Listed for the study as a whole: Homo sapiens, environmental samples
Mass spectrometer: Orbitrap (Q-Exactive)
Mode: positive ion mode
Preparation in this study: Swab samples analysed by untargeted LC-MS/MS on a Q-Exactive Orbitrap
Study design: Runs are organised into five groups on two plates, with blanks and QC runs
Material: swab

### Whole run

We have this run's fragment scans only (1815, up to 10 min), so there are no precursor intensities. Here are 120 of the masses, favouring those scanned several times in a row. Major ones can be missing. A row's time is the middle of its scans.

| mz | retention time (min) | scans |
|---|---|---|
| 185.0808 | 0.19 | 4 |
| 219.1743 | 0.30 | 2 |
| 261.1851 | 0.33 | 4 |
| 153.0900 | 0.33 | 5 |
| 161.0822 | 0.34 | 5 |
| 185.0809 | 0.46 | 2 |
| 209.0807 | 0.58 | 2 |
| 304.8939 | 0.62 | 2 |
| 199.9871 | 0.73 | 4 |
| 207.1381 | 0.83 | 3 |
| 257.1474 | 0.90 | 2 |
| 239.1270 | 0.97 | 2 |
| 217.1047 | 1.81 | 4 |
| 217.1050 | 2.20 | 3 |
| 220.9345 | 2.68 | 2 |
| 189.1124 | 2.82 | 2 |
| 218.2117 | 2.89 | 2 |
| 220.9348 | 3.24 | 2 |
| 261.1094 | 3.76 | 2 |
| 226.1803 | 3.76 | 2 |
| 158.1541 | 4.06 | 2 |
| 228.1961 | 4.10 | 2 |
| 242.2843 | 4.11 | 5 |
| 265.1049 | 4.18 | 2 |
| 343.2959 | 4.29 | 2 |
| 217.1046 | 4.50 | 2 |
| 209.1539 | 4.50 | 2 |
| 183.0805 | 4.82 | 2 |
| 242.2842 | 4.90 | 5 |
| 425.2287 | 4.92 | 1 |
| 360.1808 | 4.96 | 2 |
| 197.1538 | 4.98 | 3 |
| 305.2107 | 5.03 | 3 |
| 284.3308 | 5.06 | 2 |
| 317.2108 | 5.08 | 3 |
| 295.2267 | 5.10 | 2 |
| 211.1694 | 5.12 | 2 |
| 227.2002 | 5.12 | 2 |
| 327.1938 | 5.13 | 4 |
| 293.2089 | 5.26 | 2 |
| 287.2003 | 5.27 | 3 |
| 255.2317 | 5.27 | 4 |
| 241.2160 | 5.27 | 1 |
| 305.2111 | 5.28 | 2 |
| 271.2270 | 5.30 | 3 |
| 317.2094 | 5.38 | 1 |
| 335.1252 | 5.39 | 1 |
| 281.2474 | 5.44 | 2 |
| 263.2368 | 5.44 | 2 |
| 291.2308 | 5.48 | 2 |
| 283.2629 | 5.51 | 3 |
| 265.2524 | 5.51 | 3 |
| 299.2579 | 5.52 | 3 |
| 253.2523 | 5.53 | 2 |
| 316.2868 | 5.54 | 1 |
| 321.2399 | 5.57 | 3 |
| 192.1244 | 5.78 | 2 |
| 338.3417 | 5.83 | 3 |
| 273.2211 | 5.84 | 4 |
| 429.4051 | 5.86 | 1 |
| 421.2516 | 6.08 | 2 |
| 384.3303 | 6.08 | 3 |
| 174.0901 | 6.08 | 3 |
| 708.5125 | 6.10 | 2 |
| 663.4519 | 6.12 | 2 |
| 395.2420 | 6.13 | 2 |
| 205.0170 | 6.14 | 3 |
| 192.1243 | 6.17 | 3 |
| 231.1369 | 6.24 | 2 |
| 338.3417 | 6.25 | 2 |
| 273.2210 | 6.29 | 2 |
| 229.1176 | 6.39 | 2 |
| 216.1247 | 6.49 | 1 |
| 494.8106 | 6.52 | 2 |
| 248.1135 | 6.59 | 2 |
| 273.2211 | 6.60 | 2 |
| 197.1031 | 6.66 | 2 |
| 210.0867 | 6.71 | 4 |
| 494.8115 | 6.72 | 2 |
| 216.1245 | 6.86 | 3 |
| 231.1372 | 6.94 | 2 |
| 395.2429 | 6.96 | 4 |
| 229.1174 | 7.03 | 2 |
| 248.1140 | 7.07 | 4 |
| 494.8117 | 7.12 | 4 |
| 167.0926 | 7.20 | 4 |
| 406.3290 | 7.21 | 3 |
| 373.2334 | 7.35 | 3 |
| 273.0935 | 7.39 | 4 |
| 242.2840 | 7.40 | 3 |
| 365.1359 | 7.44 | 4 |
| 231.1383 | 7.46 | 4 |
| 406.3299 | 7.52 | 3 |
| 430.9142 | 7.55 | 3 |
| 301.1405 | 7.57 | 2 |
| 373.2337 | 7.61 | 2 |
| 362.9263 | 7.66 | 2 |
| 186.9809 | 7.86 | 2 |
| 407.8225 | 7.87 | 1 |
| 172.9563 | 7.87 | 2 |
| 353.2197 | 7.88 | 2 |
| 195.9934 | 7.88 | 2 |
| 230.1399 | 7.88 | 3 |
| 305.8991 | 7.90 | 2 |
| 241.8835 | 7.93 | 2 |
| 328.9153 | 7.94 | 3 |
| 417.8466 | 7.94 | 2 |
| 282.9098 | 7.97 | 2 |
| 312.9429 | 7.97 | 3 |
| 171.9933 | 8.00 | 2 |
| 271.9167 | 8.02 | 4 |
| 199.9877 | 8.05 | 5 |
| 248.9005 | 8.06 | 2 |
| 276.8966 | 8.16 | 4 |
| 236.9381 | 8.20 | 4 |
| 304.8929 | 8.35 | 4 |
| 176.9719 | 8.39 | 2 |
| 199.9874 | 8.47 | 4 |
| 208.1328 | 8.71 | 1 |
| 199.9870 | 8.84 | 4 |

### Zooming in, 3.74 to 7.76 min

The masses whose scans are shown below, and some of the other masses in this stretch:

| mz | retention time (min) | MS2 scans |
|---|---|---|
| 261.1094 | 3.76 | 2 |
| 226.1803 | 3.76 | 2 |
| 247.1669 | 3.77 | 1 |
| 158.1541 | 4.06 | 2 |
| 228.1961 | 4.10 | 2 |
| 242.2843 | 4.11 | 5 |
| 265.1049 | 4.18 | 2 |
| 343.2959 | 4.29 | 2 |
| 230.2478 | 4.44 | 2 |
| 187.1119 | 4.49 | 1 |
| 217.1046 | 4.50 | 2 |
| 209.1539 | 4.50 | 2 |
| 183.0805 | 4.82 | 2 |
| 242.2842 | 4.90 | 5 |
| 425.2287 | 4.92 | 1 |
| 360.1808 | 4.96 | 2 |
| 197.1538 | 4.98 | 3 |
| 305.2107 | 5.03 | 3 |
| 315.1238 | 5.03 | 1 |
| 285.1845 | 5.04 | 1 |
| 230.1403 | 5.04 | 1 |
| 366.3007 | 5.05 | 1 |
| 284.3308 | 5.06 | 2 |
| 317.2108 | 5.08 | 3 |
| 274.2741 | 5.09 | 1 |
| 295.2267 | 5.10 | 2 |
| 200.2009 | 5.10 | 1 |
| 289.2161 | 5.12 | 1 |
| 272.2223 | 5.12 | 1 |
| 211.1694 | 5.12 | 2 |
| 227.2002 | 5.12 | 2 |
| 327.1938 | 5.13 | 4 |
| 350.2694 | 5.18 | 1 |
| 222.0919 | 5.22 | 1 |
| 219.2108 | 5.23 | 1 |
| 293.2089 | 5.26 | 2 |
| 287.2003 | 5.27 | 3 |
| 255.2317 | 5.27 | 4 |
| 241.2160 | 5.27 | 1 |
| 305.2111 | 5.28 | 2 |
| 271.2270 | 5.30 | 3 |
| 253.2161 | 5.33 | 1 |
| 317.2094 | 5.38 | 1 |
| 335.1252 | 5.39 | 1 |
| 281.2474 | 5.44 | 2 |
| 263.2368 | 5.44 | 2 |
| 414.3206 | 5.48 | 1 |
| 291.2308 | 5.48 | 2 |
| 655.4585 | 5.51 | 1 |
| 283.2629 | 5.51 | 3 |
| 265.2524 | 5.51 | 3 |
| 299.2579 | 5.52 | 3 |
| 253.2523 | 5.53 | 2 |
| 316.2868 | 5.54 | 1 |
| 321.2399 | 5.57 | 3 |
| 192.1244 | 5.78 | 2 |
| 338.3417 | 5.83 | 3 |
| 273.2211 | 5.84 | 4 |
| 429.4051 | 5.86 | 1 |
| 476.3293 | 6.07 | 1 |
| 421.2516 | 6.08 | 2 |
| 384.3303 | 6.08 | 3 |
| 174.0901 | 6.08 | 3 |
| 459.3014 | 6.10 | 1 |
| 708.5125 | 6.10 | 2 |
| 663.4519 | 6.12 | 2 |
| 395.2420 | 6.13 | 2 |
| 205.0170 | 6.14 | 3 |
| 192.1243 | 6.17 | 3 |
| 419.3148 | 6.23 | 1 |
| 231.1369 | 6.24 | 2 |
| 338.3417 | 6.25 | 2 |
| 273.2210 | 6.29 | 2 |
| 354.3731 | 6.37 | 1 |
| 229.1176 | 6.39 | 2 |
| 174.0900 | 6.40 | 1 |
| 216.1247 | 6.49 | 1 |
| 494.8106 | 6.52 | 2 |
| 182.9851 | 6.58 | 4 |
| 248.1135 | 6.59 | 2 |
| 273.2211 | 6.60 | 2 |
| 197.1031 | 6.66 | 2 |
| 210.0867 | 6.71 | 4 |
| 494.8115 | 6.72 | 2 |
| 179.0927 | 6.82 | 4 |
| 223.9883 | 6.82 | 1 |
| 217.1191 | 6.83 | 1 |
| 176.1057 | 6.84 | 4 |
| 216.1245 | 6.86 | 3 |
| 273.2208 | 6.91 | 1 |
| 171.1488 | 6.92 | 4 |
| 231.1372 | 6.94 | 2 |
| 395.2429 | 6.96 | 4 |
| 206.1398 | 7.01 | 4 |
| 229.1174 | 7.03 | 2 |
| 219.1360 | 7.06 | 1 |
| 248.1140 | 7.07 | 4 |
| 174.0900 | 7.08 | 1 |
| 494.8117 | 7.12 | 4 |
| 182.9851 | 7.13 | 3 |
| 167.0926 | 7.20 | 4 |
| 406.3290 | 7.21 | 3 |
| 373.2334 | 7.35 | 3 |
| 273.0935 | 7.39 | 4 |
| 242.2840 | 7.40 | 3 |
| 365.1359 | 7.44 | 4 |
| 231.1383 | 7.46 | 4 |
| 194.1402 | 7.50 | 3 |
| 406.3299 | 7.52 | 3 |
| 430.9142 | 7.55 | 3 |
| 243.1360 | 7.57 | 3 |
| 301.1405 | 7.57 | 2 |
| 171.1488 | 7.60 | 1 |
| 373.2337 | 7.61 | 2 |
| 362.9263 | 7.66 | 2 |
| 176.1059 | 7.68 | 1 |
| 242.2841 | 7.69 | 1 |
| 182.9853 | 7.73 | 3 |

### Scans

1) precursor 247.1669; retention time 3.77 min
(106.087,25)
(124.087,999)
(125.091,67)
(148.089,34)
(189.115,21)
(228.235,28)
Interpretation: The ion is C12H19N6+.
Annotated peaks: 124.087: C6H10N3+

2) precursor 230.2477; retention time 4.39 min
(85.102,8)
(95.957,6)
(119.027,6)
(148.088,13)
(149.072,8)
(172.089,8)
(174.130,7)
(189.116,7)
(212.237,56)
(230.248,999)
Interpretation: The ion is C14H32NO+.
Annotated peaks: 85.102: C6H13+; 212.237: C14H30N+ (loss of H2O); 230.248: C14H32NO+ (precursor)
Ranked candidates for C14H31NO [M+H]+: 14-aminotetradecan-1-ol, NCCCCCCCCCCCCCCO, p=14%; 1-(dimethylamino)dodecan-2-ol, CCCCCCCCCCC(O)CN(C)C, p=4%; not listed, p=82%

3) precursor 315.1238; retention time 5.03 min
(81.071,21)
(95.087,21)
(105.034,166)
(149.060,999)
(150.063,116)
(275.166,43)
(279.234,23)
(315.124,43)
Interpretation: Likely Diethylene glycol dibenzoate, O=C(OCCOCCOC(=O)c1ccccc1)c1ccccc1 or a close isomer (C18H18O5, [M+H]+).
Annotated peaks: 105.034: C7H5O+; 149.060: C9H9O2+; 315.124: C18H19O5+ (precursor)
Ranked candidates for C18H18O5 [M+H]+: Diethylene glycol dibenzoate, O=C(OCCOCCOC(=O)c1ccccc1)c1ccccc1, p=42%; not listed, p=58%

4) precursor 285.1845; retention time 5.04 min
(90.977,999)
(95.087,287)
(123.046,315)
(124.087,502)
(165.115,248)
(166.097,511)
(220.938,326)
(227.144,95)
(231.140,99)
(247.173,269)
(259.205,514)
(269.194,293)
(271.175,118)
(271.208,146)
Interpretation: Tentative composition C19H25O2+. The call may need more than this one scan. Much of the strong signal is not assigned to this ion.

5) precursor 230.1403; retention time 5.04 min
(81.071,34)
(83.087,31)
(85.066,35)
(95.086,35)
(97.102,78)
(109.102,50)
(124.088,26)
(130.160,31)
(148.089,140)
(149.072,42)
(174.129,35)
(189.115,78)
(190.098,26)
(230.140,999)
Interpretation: Tentative composition C12H16N5+. The call may need more than this one scan.

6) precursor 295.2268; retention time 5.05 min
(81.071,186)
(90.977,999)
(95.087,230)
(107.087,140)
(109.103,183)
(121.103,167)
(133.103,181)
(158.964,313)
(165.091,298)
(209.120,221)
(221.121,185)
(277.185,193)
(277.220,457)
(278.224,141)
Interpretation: Tentative composition C18H31O3+. Much of the strong signal is not assigned to this ion.

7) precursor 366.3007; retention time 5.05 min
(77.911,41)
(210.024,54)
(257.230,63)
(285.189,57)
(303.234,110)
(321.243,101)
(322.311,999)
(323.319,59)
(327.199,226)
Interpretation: A weak lead: FA 18:3 amide of diethanolamine, C22H39NO3, [M+H]+. A better scan would help confirm this.
Annotated peaks: 303.234: C20H31O2+; 321.243: C20H33O3+ (loss of C2H7N); 322.311: C21H40NO+ (loss of CO2)

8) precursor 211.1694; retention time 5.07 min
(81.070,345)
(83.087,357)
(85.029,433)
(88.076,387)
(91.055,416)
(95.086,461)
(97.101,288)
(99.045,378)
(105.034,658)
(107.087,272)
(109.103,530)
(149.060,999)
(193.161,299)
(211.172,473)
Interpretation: The ion is C13H23O2+. A better scan would help confirm this.

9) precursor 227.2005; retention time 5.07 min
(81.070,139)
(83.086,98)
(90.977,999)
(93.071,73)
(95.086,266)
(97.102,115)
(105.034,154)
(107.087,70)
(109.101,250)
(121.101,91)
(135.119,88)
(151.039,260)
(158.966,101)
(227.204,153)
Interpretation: Ion C14H27O2+, likely [M+H]+ of C14H26O2; structure open. Much of the strong signal is not assigned to this ion.

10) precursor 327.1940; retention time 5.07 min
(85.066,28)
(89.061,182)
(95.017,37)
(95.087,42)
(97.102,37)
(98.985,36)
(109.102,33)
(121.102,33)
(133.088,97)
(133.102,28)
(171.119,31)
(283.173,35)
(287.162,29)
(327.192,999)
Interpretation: The ion is C19H28NaO3+. Another ion of the same compound would help confirm this.

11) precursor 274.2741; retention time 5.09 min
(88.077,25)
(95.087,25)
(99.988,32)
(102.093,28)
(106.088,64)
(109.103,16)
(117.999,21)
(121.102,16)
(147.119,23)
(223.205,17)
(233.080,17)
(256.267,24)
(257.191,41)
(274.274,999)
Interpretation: The ion is C16H36NO2+.

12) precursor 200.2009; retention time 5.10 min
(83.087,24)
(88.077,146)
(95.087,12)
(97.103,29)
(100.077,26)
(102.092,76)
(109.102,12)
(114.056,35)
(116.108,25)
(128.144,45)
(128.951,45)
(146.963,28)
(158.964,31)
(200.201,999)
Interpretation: The ion is C12H26NO+. A better scan would help confirm this.

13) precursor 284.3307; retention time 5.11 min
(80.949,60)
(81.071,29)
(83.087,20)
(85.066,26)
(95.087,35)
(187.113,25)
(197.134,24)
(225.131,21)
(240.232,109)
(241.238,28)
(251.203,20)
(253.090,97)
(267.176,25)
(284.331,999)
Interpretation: Tentative composition C19H42N+. A better scan would help confirm this.

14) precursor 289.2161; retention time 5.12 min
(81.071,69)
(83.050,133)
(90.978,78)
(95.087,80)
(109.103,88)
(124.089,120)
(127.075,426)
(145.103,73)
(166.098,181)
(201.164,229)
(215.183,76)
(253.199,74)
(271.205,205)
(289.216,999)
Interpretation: The ion is C19H29O2+.
Annotated peaks: 81.071: C6H9+; 83.050: C5H7O+; 127.075: C7H11O2+; 201.164: C15H21+ (loss of C4H8O2); 271.205: C19H27O+ (loss of H2O); 289.216: C19H29O2+ (precursor)

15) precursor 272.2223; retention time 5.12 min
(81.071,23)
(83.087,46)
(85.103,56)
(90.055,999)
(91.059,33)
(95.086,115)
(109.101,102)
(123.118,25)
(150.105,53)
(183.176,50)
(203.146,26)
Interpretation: Tentatively N-Dodecanoyl-N-methylglycine, CCCCCCCCCCCC(=O)N(C)CC(=O)O or a related isomer (C15H29NO3, [M+H]+). A better scan would help confirm this.
Annotated peaks: 83.087: C6H11+; 90.055: C3H8NO2+; 95.086: C7H11+; 109.101: C8H13+

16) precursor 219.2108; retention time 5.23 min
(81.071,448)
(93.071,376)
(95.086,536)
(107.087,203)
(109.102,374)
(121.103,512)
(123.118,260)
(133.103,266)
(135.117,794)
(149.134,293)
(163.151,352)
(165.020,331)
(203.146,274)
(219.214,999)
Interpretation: The ion is C16H27+.
Annotated peaks: 81.071: C6H9+; 95.086: C7H11+; 107.087: C8H11+; 109.102: C8H13+; 123.118: C9H15+ (loss of C7H12); 133.103: C10H13+ (loss of C6H14); 135.117: C10H15+ (loss of C6H12); 219.214: C16H27+ (precursor)

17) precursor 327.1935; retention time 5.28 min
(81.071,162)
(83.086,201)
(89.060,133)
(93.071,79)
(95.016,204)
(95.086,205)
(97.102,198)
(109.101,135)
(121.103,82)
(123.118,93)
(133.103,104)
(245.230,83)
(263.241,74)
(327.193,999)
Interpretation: The ion is C19H28NaO3+. Another ion of the same compound would help confirm this.
Annotated peaks: 81.071: C6H9+; 83.086: C6H11+; 95.086: C7H11+; 97.102: C7H13+; 109.101: C8H13+; 121.103: C9H13+; 327.193: C19H28NaO3+ (precursor)

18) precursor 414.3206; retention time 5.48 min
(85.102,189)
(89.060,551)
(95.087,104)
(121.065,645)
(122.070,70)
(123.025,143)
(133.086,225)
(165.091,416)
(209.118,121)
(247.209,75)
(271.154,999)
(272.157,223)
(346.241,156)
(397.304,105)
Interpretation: Ion C23H44NO5+, likely [M+NH4]+ of C23H40O5; structure open.
Annotated peaks: 85.102: C6H13+; 121.065: C8H9O+; 165.091: C10H13O2+; 209.118: C12H17O3+; 271.154: C14H23O5+
Ranked candidates for C23H40O5 [M+NH4]+: nonoxynol 4, CCCCCCCCCc1ccc(OCCOCCOCCOCCO)cc1, p=8%; CCCCCCC(C)(C)c1ccc(OCCOCCOCCOCCO)cc1, p=5%; not listed, p=87%

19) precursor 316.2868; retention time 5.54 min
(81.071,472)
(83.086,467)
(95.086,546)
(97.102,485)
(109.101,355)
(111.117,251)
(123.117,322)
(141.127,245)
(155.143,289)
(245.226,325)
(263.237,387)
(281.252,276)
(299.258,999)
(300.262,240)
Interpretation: Ion C18H38NO3+, likely [M+NH4]+ of C18H34O3; structure open. Likely class: Fatty Acyls.
Annotated peaks: 81.071: C6H9+; 83.086: C6H11+; 95.086: C7H11+; 97.102: C7H13+; 109.101: C8H13+; 111.117: C8H15+; 123.117: C9H15+; 141.127: C9H17O+; 155.143: C10H19O+; 245.226: C18H29+; 263.237: C18H31O+ (loss of 2 H2O + NH3); 299.258: C18H35O3+ (loss of NH3)
Ranked candidates for C18H34O3 [M+NH4]+: FA 18:1+1O, CCCCCCCCC1OC1CCCCCCCC(=O)O, p=29%; 10-Oxooctadecanoic acid, CCCCCCCCC(=O)CCCCCCCCC(=O)O, p=25%; 9-Oxooctadecanoic acid, CCCCCCCCCC(=O)CCCCCCCC(=O)O, p=4%; not listed, p=42%

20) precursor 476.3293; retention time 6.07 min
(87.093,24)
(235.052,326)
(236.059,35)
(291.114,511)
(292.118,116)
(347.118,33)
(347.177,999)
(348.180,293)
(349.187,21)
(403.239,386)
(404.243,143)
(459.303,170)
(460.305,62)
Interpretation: Tentatively bis(2,4-ditert-butylphenyl) hydrogen phosphite, CC(C)(C)c1ccc(OP(O)Oc2ccc(C(C)(C)C)cc2C(C)(C)C)c(C(C)(C)C)c1 (C28H43O3P, [M+NH4]+).
Annotated peaks: 235.052: C12H12O3P+; 291.114: C16H20O3P+; 347.177: C20H28O3P+; 403.239: C24H36O3P+ (loss of C4H11N); 459.303: C28H44O3P+ (loss of NH3)
Ranked candidates for C28H43O3P [M+NH4]+: bis(2,4-ditert-butylphenyl) hydrogen phosphite, CC(C)(C)c1ccc(OP(O)Oc2ccc(C(C)(C)C)cc2C(C)(C)C)c(C(C)(C)C)c1, p=59%; not listed, p=41%

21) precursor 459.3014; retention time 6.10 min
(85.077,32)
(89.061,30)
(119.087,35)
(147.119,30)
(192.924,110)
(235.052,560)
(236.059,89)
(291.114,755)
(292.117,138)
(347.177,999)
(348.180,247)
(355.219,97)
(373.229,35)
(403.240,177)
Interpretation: Elutes with scan 20, and the two masses fit one molecule, C28H43O3P, as [M+NH4]+ there and [M+H]+ here. That would make the ion C28H44O3P+.
Annotated peaks: 235.052: C12H12O3P+; 291.114: C16H20O3P+; 347.177: C20H28O3P+; 403.240: C24H36O3P+ (loss of C4H8)
Ranked candidates for C28H43O3P [M+H]+: bis(2,4-ditert-butylphenyl) hydrogen phosphite, CC(C)(C)c1ccc(OP(O)Oc2ccc(C(C)(C)C)cc2C(C)(C)C)c(C(C)(C)C)c1, p=49%; bis(3,5-ditert-butylphenyl) hydrogen phosphite, CC(C)(C)c1cc(OP(O)Oc2cc(C(C)(C)C)cc(C(C)(C)C)c2)cc(C(C)(C)C)c1, p=3%; bis(3,4-ditert-butylphenyl) hydrogen phosphite, CC(C)(C)c1ccc(OP(O)Oc2ccc(C(C)(C)C)c(C(C)(C)C)c2)cc1C(C)(C)C, p=3%; not listed, p=45%

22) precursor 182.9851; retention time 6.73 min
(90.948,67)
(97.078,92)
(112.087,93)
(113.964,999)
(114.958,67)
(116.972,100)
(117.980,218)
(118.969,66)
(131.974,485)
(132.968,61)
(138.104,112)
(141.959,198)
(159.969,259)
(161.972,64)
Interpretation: Reads as inorganic or metal-containing ion.

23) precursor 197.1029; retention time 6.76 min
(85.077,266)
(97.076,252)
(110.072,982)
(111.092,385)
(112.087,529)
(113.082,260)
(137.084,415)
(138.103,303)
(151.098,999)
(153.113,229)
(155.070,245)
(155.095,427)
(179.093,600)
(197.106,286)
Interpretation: Ion C8H13N4O2+, likely [M+H]+ of C8H12N4O2; structure open.
Annotated peaks: 85.077: C4H9N2+; 97.076: C5H9N2+; 110.072: C5H8N3+ (loss of C3H5NO2); 111.092: C6H11N2+ (loss of C2H2N2O2); 112.087: C5H10N3+ (loss of C3H3NO2); 113.082: C4H9N4+ (loss of C4H4O2); 138.103: C7H12N3+ (loss of CHNO2); 151.098: C7H11N4+ (loss of CH2O2); 153.113: C7H13N4+ (loss of CO2); 155.070: C6H9N3O2+•; 179.093: C8H11N4O+ (loss of H2O); 197.106: C8H13N4O2+ (precursor)
Ranked candidates for C8H12N4O2 [M+H]+: 2-acetamido-3-(1H-imidazol-5-yl)propanamide, CC(=O)NC(Cc1cnc[nH]1)C(N)=O, p=9%; N-acetyl-2-amino-3-(1H-imidazol-5-yl)propanamide, CC(=O)NC(=O)C(N)Cc1cnc[nH]1, p=6%; CC(=N)NC(Cc1cnc[nH]1)C(=O)O (in silico), p=3%; not listed, p=82%

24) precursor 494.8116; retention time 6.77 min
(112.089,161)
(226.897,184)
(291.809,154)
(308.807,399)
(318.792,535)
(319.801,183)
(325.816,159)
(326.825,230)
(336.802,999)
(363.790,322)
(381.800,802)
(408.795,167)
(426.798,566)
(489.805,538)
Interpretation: Reads as inorganic or metal-containing ion.

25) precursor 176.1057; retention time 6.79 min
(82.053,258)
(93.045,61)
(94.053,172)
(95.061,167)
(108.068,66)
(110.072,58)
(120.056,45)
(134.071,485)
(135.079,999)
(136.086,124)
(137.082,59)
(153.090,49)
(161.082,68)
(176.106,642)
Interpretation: Fragments with one fitting formula: 134.071 C7H8N3+, 110.072 C5H8N3+.

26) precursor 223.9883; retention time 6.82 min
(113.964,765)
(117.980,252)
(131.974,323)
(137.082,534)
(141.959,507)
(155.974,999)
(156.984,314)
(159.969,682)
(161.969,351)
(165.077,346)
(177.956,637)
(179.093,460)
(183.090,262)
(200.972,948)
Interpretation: Reads as inorganic or metal-containing ion.

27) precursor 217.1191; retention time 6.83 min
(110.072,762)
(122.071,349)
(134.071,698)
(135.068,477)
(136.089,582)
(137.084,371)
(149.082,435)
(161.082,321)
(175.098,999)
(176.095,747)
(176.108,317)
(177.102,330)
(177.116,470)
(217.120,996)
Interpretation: Tentative composition C10H13N6+. A better scan would help confirm this.

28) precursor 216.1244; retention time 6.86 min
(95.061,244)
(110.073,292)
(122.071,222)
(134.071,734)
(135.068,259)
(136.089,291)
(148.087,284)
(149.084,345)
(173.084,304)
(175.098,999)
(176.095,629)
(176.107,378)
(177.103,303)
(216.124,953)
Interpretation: The ion is C11H14N5+. A better scan would help confirm this.

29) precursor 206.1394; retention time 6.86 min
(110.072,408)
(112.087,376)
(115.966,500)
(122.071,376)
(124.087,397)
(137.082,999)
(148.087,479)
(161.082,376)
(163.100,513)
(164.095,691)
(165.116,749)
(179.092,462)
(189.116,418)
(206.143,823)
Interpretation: Mass differences fit C2H7N to 161.082. Fragments with one fitting formula: 148.087 C8H10N3+, 124.087 C6H10N3+, 122.071 C6H8N3+, 112.087 C5H10N3+, 110.072 C5H8N3+. Often a marker: 110.072 (histidine immonium); isomers are possible.

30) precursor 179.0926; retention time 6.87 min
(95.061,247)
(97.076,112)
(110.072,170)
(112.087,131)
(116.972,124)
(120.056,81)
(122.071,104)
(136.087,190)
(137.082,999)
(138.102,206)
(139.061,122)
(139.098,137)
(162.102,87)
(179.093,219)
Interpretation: Ion C8H11N4O+, likely [M+H]+ of C8H10N4O; structure open.
Annotated peaks: 95.061: C5H7N2+ (loss of C3H4N2O); 97.076: C5H9N2+ (loss of C3H2N2O); 110.072: C5H8N3+ (loss of C3H3NO); 112.087: C5H10N3+ (loss of C3HNO); 120.056: C6H6N3+ (loss of C2H5NO); 122.071: C6H8N3+ (loss of C2H3NO); 136.087: C7H10N3+ (loss of HNCO); 137.082: C6H9N4+ (loss of C2H2O); 139.061: C5H7N4O+ (loss of C3H4); 179.093: C8H11N4O+ (precursor)

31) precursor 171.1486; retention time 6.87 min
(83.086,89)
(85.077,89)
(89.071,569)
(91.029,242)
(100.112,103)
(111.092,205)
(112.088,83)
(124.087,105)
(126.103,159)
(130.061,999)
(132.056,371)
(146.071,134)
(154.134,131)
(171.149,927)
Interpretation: Tentative composition C9H19N2O+. A better scan would help confirm this.

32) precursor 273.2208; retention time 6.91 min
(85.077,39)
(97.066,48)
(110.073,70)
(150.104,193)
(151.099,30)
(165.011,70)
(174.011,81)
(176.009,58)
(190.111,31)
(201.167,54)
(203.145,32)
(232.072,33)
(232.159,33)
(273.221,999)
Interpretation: Tentative composition C19H29O+. A better scan would help confirm this.

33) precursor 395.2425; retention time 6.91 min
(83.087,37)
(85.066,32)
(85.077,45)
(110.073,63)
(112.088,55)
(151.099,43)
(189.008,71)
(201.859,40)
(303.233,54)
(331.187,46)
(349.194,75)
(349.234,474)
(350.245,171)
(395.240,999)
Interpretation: Tentative composition C20H36NaO6+. A better scan would help confirm this.

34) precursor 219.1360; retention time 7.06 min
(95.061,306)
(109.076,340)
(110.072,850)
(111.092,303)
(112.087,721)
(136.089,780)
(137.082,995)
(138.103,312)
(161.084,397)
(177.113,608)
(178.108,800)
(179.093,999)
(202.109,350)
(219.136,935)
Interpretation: The ion is C10H15N6+.
Annotated peaks: 95.061: C5H7N2+; 109.076: C6H9N2+; 110.072: C5H8N3+; 111.092: C6H11N2+; 112.087: C5H10N3+; 137.082: C6H9N4+ (loss of C4H6N2); 138.103: C7H12N3+ (loss of C3H3N3); 178.108: C8H12N5+ (loss of C2H3N); 202.109: C10H12N5+ (loss of NH3); 219.136: C10H15N6+ (precursor)

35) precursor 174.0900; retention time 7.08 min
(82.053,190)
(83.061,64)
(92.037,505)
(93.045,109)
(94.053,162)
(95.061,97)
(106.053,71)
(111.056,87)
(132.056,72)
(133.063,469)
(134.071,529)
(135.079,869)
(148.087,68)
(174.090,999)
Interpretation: Fragments with one fitting formula: 134.071 C7H8N3+, 132.056 C7H6N3+, 95.061 C5H7N2+.

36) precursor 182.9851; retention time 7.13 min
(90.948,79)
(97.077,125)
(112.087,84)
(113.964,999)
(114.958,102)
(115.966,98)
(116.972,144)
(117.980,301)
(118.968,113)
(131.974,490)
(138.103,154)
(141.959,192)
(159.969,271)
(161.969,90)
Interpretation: Reads as inorganic or metal-containing ion.

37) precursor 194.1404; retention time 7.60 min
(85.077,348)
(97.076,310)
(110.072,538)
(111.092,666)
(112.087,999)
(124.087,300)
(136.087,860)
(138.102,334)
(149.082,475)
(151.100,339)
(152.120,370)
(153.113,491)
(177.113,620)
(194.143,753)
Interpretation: Tentative formulas, best first: C9H16N5+, score 0.88. If right, neutral C9H15N5, [M+H]+. Assuming C9H16N5+: fragment formulas: 153.113 C7H13N4+, 149.082 C7H9N4+, 138.102 C7H12N3+, 136.087 C7H10N3+, 124.087 C6H10N3+, 112.087 C5H10N3+, 111.092 C6H11N2+, 110.072 C5H8N3+, 97.076 C5H9N2+, 85.077 C4H9N2+. Mass differences fit C2H7N to 149.082.

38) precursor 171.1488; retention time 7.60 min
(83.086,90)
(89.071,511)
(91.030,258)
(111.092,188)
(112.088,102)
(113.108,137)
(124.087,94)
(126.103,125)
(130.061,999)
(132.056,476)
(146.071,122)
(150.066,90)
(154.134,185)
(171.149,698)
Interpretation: Tentative composition C9H19N2O+. A better scan would help confirm this.

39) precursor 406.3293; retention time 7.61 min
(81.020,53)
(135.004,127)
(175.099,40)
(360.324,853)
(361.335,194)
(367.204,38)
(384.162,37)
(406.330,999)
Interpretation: Tentative composition C23H45NNaO3+. A better scan would help confirm this.
Annotated peaks: 360.324: C22H43NNaO+ (loss of CH2O2); 406.330: C23H45NNaO3+ (precursor)

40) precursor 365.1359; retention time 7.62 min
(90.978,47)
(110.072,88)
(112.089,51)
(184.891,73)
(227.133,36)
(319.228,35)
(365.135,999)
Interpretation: Tentative composition C20H22NaO5+. A better scan would help confirm this.

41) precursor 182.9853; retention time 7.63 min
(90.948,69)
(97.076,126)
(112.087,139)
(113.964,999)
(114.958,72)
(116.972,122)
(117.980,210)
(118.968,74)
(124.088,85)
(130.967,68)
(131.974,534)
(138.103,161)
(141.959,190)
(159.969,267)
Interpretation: Reads as inorganic or metal-containing ion.

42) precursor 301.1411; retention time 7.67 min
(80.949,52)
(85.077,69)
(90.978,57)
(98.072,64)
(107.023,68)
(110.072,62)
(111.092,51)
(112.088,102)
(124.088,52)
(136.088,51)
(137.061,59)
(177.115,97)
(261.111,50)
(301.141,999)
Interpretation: The ion is C16H22NaO4+. Another ion of the same compound would help confirm this.

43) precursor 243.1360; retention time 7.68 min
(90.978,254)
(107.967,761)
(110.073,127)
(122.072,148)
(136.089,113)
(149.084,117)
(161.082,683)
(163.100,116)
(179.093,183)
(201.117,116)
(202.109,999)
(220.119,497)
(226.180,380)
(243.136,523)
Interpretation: The ion is C12H15N6+. Another ion of the same compound would help confirm this.

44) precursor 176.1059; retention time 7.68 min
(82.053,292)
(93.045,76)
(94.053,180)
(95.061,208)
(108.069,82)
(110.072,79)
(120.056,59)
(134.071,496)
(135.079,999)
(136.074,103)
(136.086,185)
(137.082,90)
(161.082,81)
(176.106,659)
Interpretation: Fragments with one fitting formula: 134.071 C7H8N3+, 120.056 C6H6N3+, 110.072 C5H8N3+.

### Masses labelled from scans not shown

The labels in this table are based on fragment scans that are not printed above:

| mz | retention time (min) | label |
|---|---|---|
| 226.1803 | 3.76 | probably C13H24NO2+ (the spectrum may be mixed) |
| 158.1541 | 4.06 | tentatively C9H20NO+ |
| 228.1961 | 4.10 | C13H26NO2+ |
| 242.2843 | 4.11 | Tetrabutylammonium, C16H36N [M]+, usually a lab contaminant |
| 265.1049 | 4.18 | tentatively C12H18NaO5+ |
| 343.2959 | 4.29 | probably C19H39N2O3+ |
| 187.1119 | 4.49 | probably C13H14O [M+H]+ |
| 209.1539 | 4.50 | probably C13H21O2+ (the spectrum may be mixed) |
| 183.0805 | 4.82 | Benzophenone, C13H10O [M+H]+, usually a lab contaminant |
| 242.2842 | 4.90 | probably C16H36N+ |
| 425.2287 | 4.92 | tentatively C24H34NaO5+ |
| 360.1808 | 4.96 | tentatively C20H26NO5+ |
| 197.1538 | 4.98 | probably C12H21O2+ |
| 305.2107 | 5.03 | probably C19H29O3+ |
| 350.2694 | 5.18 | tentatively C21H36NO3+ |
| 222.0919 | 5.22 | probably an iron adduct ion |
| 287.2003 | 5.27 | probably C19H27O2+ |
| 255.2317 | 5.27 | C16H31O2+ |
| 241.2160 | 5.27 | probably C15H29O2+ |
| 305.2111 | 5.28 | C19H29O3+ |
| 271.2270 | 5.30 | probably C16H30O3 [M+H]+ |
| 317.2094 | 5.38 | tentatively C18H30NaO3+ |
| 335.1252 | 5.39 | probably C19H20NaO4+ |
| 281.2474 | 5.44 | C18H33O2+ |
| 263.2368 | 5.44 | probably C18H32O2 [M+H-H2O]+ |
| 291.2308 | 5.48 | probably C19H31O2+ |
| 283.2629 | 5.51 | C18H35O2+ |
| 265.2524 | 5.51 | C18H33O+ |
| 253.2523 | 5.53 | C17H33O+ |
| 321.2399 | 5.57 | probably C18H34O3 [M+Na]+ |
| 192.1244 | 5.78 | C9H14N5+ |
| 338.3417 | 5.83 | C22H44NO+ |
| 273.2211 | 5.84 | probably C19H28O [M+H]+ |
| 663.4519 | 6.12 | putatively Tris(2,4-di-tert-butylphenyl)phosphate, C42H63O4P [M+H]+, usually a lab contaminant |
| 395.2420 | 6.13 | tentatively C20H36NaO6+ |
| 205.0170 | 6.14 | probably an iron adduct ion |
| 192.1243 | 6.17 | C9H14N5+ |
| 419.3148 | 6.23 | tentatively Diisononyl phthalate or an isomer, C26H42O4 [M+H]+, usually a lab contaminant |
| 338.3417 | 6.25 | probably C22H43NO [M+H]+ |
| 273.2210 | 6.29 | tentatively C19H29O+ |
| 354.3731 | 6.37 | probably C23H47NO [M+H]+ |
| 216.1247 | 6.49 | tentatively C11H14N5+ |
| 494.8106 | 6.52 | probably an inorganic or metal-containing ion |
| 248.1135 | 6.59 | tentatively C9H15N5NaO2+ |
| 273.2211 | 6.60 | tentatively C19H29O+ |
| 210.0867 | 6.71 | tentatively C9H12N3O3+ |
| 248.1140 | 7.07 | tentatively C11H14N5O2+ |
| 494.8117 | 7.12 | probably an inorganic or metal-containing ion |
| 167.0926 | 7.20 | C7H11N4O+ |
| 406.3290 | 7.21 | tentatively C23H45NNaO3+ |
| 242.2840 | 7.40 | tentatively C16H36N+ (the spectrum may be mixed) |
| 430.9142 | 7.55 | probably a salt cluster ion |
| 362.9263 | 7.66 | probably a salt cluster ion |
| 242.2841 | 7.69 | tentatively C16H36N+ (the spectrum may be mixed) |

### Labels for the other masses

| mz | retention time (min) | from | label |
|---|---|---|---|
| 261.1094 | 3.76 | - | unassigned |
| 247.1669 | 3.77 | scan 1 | C12H19N6+ |
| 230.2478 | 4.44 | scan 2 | C14H32NO+ |
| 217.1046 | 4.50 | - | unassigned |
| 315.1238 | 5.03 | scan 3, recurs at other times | likely Diethylene glycol dibenzoate or an isomer, C18H18O5 [M+H]+, usually a lab contaminant (perhaps background, or a peak's tail) |
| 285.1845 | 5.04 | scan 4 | tentatively C19H25O2+ (the spectrum may be mixed) |
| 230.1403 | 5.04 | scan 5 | tentatively C12H16N5+ |
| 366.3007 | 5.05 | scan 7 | tentatively FA 18:3 amide of diethanolamine, C22H39NO3 [M+H]+ |
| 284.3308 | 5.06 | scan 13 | tentatively C19H42N+ |
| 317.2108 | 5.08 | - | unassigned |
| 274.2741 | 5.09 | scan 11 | probably C16H36NO2+ |
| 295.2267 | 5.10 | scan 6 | tentatively C18H31O3+ (the spectrum may be mixed) |
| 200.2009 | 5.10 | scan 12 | probably C12H26NO+ |
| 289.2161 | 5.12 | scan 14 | C19H29O2+ |
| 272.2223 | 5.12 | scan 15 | tentatively N-Dodecanoyl-N-methylglycine or an isomer, C15H29NO3 [M+H]+, usually a lab contaminant |
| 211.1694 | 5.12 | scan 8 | probably C13H23O2+ |
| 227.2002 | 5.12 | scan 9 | probably C14H26O2 [M+H]+ (the spectrum may be mixed) |
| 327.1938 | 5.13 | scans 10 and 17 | probably C19H28NaO3+ |
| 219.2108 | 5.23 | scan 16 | C16H27+ |
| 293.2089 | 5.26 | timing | probably [M+Na]+ of the molecule that gives 271.2270 (C16H30O3) |
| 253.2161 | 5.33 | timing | probably [M+H-H2O]+ of the molecule that gives 271.2270 (C16H30O3) |
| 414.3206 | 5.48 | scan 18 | probably C23H40O5 [M+NH4]+, in a PEG-type series, so probably a contaminant |
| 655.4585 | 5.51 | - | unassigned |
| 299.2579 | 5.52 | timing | probably [M+H]+ of the molecule that gives 321.2399 (C18H34O3) |
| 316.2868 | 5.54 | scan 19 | probably C18H34O3 [M+NH4]+ |
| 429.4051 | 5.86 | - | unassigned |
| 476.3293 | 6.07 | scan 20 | tentatively bis(2,4-ditert-butylphenyl) hydrogen phosphite, C28H43O3P [M+NH4]+, usually a lab contaminant |
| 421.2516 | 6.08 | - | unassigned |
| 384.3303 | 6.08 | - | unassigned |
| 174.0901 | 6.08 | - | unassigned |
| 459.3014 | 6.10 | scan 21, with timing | probably [M+H]+ of the molecule that gives 476.3293 (C28H43O3P), usually a lab contaminant |
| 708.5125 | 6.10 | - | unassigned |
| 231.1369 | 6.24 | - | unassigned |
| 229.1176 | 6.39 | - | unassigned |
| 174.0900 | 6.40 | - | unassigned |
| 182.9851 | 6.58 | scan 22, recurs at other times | probably an inorganic or metal-containing ion (perhaps background, or a peak's tail) |
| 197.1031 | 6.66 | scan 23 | probably C8H12N4O2 [M+H]+ |
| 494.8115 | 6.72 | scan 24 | probably an inorganic or metal-containing ion |
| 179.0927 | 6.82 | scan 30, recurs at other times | probably C8H10N4O [M+H]+ (perhaps background, or a peak's tail) |
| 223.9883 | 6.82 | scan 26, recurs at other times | probably an inorganic or metal-containing ion (perhaps background, or a peak's tail) |
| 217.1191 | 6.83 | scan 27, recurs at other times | tentatively C10H13N6+ (perhaps background, or a peak's tail) |
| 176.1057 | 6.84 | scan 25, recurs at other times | unassigned (perhaps background, or a peak's tail) |
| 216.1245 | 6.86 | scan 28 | probably C11H14N5+ |
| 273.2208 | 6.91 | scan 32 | tentatively C19H29O+ |
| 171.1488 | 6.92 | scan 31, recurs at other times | tentatively C9H19N2O+ (perhaps background, or a peak's tail) |
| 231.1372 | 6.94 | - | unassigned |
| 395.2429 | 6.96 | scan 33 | tentatively C20H36NaO6+ |
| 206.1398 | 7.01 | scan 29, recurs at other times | unassigned (perhaps background, or a peak's tail) |
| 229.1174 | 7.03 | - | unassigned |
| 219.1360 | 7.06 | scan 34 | C10H15N6+ |
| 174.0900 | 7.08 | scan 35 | unassigned |
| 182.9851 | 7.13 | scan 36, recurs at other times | probably an inorganic or metal-containing ion (perhaps background, or a peak's tail) |
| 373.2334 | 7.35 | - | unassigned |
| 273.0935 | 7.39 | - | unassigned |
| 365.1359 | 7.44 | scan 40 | tentatively C20H22NaO5+ |
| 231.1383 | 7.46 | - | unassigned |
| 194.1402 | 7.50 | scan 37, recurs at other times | unassigned (perhaps background, or a peak's tail) |
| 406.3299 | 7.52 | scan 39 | tentatively C23H45NNaO3+ |
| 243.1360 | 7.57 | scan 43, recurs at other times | probably C12H15N6+ (perhaps background, or a peak's tail) |
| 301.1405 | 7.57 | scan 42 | probably C16H22NaO4+ |
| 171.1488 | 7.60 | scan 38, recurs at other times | tentatively C9H19N2O+ (perhaps background, or a peak's tail) |
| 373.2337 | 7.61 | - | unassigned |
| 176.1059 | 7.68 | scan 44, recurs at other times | unassigned (perhaps background, or a peak's tail) |
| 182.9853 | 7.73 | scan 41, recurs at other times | probably an inorganic or metal-containing ion (perhaps background, or a peak's tail) |

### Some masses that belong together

- At 5.30 min, 3 masses probably come from one molecule, C16H30O3: 271.2270 [M+H]+, 293.2089 [M+Na]+ and 253.2161 [M+H-H2O]+.
- At 5.57 min, 2 masses probably come from one molecule, C18H34O3: 321.2399 [M+Na]+ and 299.2579 [M+H]+.
- At 6.07 min, 2 masses probably come from one molecule, tentatively bis(2,4-ditert-butylphenyl) hydrogen phosphite (C28H43O3P), usually a lab contaminant: 476.3293 [M+NH4]+ and 459.3014 [M+H]+.